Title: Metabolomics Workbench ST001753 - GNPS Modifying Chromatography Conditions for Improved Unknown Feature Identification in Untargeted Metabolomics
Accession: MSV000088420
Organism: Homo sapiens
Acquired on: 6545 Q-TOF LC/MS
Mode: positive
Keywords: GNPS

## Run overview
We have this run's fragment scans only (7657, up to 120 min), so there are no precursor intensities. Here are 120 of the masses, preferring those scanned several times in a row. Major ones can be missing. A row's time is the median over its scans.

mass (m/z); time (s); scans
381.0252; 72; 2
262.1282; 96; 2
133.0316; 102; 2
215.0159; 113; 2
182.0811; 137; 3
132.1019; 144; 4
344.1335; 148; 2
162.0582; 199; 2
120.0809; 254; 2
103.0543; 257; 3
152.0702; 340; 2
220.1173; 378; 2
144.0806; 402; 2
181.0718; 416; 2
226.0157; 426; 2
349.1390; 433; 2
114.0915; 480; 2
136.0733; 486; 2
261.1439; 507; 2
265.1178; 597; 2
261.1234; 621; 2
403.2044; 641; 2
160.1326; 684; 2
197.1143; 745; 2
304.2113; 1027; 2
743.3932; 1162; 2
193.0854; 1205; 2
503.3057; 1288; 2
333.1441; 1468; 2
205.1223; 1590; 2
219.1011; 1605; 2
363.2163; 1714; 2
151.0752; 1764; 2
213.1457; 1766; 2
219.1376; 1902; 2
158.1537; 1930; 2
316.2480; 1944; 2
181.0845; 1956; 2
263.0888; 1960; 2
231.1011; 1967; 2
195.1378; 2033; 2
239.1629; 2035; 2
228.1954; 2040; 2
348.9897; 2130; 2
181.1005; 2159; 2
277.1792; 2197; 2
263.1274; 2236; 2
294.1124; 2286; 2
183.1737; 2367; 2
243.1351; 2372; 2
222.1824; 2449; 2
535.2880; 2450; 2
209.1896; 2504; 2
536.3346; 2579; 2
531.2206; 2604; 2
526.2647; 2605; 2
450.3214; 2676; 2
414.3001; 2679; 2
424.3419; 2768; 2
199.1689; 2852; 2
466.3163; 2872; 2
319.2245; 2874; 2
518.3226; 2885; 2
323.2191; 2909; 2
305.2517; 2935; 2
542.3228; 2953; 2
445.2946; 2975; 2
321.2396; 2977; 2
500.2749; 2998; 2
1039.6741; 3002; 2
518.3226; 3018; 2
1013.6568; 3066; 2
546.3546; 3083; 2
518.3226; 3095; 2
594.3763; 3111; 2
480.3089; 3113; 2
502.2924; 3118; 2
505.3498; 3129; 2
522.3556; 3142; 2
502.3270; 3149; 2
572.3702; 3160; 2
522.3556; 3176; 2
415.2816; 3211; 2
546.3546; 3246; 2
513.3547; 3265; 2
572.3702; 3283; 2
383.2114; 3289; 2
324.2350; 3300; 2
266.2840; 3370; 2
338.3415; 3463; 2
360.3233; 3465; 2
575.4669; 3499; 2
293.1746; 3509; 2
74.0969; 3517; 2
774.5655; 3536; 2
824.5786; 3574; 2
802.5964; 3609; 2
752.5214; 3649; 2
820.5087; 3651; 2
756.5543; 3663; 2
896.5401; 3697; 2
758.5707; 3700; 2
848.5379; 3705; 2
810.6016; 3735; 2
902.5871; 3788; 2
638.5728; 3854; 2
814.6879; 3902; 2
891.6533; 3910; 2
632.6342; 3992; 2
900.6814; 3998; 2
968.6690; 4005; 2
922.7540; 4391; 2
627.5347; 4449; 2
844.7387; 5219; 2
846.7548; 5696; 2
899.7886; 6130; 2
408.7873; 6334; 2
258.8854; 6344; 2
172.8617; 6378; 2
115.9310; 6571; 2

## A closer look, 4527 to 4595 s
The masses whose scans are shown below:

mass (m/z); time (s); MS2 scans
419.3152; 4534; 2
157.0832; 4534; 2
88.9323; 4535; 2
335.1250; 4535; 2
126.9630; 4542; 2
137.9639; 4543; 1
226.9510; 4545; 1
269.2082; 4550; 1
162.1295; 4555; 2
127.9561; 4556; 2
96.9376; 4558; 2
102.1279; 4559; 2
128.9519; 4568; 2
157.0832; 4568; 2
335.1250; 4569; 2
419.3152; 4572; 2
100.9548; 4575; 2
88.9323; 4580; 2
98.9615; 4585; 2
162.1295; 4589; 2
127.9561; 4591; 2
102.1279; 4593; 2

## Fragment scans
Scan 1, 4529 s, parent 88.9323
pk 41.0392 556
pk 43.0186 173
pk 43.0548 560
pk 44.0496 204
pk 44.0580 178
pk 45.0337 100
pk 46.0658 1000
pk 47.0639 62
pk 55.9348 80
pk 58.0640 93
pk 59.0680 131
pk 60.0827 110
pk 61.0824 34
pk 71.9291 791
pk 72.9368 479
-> Likely iron adduct ion: FeHO2+.

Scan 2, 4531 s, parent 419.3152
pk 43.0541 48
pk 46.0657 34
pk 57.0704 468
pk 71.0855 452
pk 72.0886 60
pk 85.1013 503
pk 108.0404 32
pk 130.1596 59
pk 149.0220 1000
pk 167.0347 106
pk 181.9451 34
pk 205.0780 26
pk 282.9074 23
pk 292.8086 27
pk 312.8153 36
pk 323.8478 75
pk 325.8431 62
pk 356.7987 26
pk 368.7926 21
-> Tentative composition C26H43O4+. The call may need more than this one scan.
Peaks:
- 149.0220 C8H5O3+
- 85.1013 C6H13+
- 71.0855 C5H11+
- 57.0704 C4H9+
- 43.0541 C3H7+

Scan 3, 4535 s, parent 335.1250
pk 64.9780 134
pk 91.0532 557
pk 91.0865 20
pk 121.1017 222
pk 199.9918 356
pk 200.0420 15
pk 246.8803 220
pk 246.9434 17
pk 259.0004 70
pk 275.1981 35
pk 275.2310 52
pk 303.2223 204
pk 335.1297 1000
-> By mass alone: 121.1017 C9H13+, 91.0532 C7H7+. No confident formula. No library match.

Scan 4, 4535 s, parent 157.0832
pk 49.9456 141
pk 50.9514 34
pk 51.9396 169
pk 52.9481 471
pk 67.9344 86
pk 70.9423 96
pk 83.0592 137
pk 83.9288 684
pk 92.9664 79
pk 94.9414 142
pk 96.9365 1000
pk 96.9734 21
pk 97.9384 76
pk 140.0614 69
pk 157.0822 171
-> Likely inorganic or metal-containing ion.

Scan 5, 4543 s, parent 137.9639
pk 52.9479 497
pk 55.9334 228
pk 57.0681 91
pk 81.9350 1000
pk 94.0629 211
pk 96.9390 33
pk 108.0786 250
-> Likely inorganic or metal-containing ion.

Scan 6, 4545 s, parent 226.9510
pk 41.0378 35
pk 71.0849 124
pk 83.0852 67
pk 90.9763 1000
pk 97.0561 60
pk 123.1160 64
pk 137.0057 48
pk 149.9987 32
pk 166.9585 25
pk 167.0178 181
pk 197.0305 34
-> No confident formula. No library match.

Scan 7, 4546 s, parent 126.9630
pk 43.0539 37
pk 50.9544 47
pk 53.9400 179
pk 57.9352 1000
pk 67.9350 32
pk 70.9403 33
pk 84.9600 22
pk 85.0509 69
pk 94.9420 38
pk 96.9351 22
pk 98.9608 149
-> Likely inorganic or metal-containing ion.

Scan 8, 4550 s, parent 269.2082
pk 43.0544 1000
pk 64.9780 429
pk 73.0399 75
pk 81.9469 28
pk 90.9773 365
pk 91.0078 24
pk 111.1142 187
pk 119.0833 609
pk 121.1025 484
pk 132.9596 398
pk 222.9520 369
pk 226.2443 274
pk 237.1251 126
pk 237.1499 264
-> By mass alone: 43.0544 C3H7+. No confident formula. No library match.

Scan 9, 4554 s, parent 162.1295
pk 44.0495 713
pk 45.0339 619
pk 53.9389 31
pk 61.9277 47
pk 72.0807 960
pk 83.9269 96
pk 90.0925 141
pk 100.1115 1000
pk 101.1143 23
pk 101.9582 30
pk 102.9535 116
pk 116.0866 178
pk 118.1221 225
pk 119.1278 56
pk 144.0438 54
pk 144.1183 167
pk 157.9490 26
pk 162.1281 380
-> Precursor loses H2O to 144.1183, C2H6O to 116.0866. By mass alone: 100.1115 C6H14N+, 72.0807 C4H10N+, 44.0495 C2H6N+. No confident formula. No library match.

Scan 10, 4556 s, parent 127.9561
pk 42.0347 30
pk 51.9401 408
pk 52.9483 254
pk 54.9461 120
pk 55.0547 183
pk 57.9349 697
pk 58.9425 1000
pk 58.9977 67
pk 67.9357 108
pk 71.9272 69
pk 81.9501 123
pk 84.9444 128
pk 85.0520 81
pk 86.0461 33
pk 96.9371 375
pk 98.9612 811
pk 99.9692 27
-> Likely inorganic or metal-containing ion.

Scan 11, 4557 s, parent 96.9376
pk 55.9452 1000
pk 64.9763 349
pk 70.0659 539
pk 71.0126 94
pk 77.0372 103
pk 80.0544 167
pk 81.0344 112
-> No confident formula. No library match.

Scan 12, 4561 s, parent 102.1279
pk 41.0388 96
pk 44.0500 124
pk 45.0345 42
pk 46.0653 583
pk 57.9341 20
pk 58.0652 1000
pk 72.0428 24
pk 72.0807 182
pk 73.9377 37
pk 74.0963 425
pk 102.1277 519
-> Tentatively Triethylamine, CCN(CC)CC or a related isomer (C6H15N, [M+H]+). Class: Organonitrogen compounds.
Structure candidates for C6H15N [M+H]+, most likely first:
- Triethylamine, CCN(CC)CC, p=0.48
- none of these, p=0.52
Peaks:
- 102.1277 precursor
- 74.0963 C4H12N+ loss of C2H4
- 72.0807 C4H10N+ loss of C2H6
- 58.0652 C3H8N+ loss of C3H8
- 46.0653 C2H8N+ loss of C4H8
- 44.0500 C2H6N+ loss of C4H10
- 41.0388 C3H5+

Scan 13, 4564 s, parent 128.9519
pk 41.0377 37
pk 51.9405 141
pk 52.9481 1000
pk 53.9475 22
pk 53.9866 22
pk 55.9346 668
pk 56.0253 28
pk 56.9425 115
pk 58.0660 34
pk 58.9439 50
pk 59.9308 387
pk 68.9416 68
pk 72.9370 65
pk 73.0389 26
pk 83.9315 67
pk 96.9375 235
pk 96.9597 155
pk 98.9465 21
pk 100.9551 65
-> Likely inorganic or metal-containing ion.

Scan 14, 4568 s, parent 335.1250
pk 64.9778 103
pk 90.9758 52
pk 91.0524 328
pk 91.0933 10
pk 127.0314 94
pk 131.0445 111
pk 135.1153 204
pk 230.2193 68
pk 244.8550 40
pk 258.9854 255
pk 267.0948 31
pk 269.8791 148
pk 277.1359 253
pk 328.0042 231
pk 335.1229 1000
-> Tentative composition C19H20NaO4+. This scan alone may not settle the call.

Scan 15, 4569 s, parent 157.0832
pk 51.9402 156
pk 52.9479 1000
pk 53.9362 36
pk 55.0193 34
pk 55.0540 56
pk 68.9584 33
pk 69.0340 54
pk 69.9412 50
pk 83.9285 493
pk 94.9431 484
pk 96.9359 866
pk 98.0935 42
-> Likely inorganic or metal-containing ion.

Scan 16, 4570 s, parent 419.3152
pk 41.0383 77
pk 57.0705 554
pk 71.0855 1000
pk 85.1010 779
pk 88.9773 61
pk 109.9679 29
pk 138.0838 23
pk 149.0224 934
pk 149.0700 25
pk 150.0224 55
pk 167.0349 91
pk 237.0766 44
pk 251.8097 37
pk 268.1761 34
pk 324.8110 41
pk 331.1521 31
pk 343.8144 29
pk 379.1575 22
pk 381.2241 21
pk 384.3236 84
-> Ranked ion formulas (unconfirmed): C26H43O4+, score 0.83. Top candidate: [M+H]+ of C26H42O4. Assuming C26H43O4+: assigned ions: 149.0224 C8H5O3+, 85.1010 C6H13+, 71.0855 C5H11+, 57.0705 C4H9+, 41.0383 C3H5+. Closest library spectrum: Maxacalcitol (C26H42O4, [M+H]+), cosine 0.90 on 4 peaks; too weak to name it.

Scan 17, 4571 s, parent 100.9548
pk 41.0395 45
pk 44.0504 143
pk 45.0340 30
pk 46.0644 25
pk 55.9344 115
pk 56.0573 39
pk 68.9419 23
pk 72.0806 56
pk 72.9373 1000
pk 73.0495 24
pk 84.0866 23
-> Precursor loses CH3NO to 55.9344. No confident formula. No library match.

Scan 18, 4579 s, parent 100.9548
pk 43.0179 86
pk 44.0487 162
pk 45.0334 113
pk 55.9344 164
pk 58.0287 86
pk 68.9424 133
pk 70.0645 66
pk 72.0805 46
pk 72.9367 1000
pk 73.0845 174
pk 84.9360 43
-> Precursor loses CH3NO to 55.9344. No confident formula. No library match.

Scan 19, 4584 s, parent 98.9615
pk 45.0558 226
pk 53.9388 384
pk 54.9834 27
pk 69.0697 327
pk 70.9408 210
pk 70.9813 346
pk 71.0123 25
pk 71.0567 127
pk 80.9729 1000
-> Likely inorganic or metal-containing ion.

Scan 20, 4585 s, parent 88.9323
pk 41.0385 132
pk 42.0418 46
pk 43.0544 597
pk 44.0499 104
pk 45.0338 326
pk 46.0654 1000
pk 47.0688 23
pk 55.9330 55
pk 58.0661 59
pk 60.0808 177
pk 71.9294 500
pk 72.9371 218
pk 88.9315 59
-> Likely iron adduct ion: FeHO2+.

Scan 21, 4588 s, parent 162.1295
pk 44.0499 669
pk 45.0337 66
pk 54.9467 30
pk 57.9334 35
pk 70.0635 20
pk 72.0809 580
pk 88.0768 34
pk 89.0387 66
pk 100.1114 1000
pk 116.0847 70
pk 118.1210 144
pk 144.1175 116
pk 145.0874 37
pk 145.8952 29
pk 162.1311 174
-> By mass alone: 100.1114 C6H14N+, 89.0387 C7H5+, 72.0809 C4H10N+, 44.0499 C2H6N+. No confident formula. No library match.

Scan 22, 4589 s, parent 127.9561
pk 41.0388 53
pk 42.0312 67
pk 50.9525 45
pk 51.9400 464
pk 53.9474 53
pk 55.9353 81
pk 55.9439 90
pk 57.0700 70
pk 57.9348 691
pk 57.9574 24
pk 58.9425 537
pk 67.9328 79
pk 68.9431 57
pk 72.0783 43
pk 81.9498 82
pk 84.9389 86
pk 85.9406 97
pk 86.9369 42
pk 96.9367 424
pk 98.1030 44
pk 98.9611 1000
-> Likely inorganic or metal-containing ion.

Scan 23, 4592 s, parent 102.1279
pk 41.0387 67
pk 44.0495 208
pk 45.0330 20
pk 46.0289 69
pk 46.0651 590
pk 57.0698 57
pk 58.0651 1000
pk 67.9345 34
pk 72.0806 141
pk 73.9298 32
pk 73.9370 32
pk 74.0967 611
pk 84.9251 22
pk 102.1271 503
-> Tentatively Triethylamine, CCN(CC)CC or a related isomer (C6H15N, [M+H]+). Class: Organonitrogen compounds.
Structure candidates for C6H15N [M+H]+, most likely first:
- Triethylamine, CCN(CC)CC, p=0.48
- none of these, p=0.52
Peaks:
- 102.1271 precursor
- 74.0967 C4H12N+ loss of C2H4
- 72.0806 C4H10N+ loss of C2H6
- 58.0651 C3H8N+ loss of C3H8
- 57.0698 C4H9+ loss of C2H7N
- 46.0651 C2H8N+ loss of C4H8
- 44.0495 C2H6N+ loss of C4H10
- 41.0387 C3H5+

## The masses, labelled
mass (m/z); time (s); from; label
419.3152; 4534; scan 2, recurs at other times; tentatively C26H43O4+ (perhaps background, or a peak's tail)
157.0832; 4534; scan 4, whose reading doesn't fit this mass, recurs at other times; not assigned (perhaps background, or a peak's tail)
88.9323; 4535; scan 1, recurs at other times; probably an iron adduct ion (perhaps background, or a peak's tail)
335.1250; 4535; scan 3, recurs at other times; not assigned (perhaps background, or a peak's tail)
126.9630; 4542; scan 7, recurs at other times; probably an inorganic or metal-containing ion (perhaps background, or a peak's tail)
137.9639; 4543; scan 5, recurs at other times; probably an inorganic or metal-containing ion (perhaps background, or a peak's tail)
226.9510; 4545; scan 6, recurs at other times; not assigned (perhaps background, or a peak's tail)
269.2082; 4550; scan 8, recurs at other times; not assigned (perhaps background, or a peak's tail)
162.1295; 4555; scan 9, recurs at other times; not assigned (perhaps background, or a peak's tail)
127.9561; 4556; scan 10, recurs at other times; probably an inorganic or metal-containing ion (perhaps background, or a peak's tail)
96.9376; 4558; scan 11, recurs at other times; not assigned (perhaps background, or a peak's tail)
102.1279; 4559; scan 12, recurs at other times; tentatively Triethylamine or an isomer, C6H15N [M+H]+, usually a lab contaminant (perhaps background, or a peak's tail)
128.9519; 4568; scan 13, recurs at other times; probably an inorganic or metal-containing ion (perhaps background, or a peak's tail)
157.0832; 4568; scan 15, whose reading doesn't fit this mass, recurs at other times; not assigned (perhaps background, or a peak's tail)
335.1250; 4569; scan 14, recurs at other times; tentatively C19H20NaO4+ (perhaps background, or a peak's tail)
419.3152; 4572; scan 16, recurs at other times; not assigned (perhaps background, or a peak's tail)
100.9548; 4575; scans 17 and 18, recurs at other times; not assigned (perhaps background, or a peak's tail)
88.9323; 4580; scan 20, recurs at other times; probably an iron adduct ion (perhaps background, or a peak's tail)
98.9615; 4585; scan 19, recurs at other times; probably an inorganic or metal-containing ion (perhaps background, or a peak's tail)
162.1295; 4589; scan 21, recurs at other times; not assigned (perhaps background, or a peak's tail)
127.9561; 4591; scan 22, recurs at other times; probably an inorganic or metal-containing ion (perhaps background, or a peak's tail)
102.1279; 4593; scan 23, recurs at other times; tentatively Triethylamine or an isomer, C6H15N [M+H]+, usually a lab contaminant (perhaps background, or a peak's tail)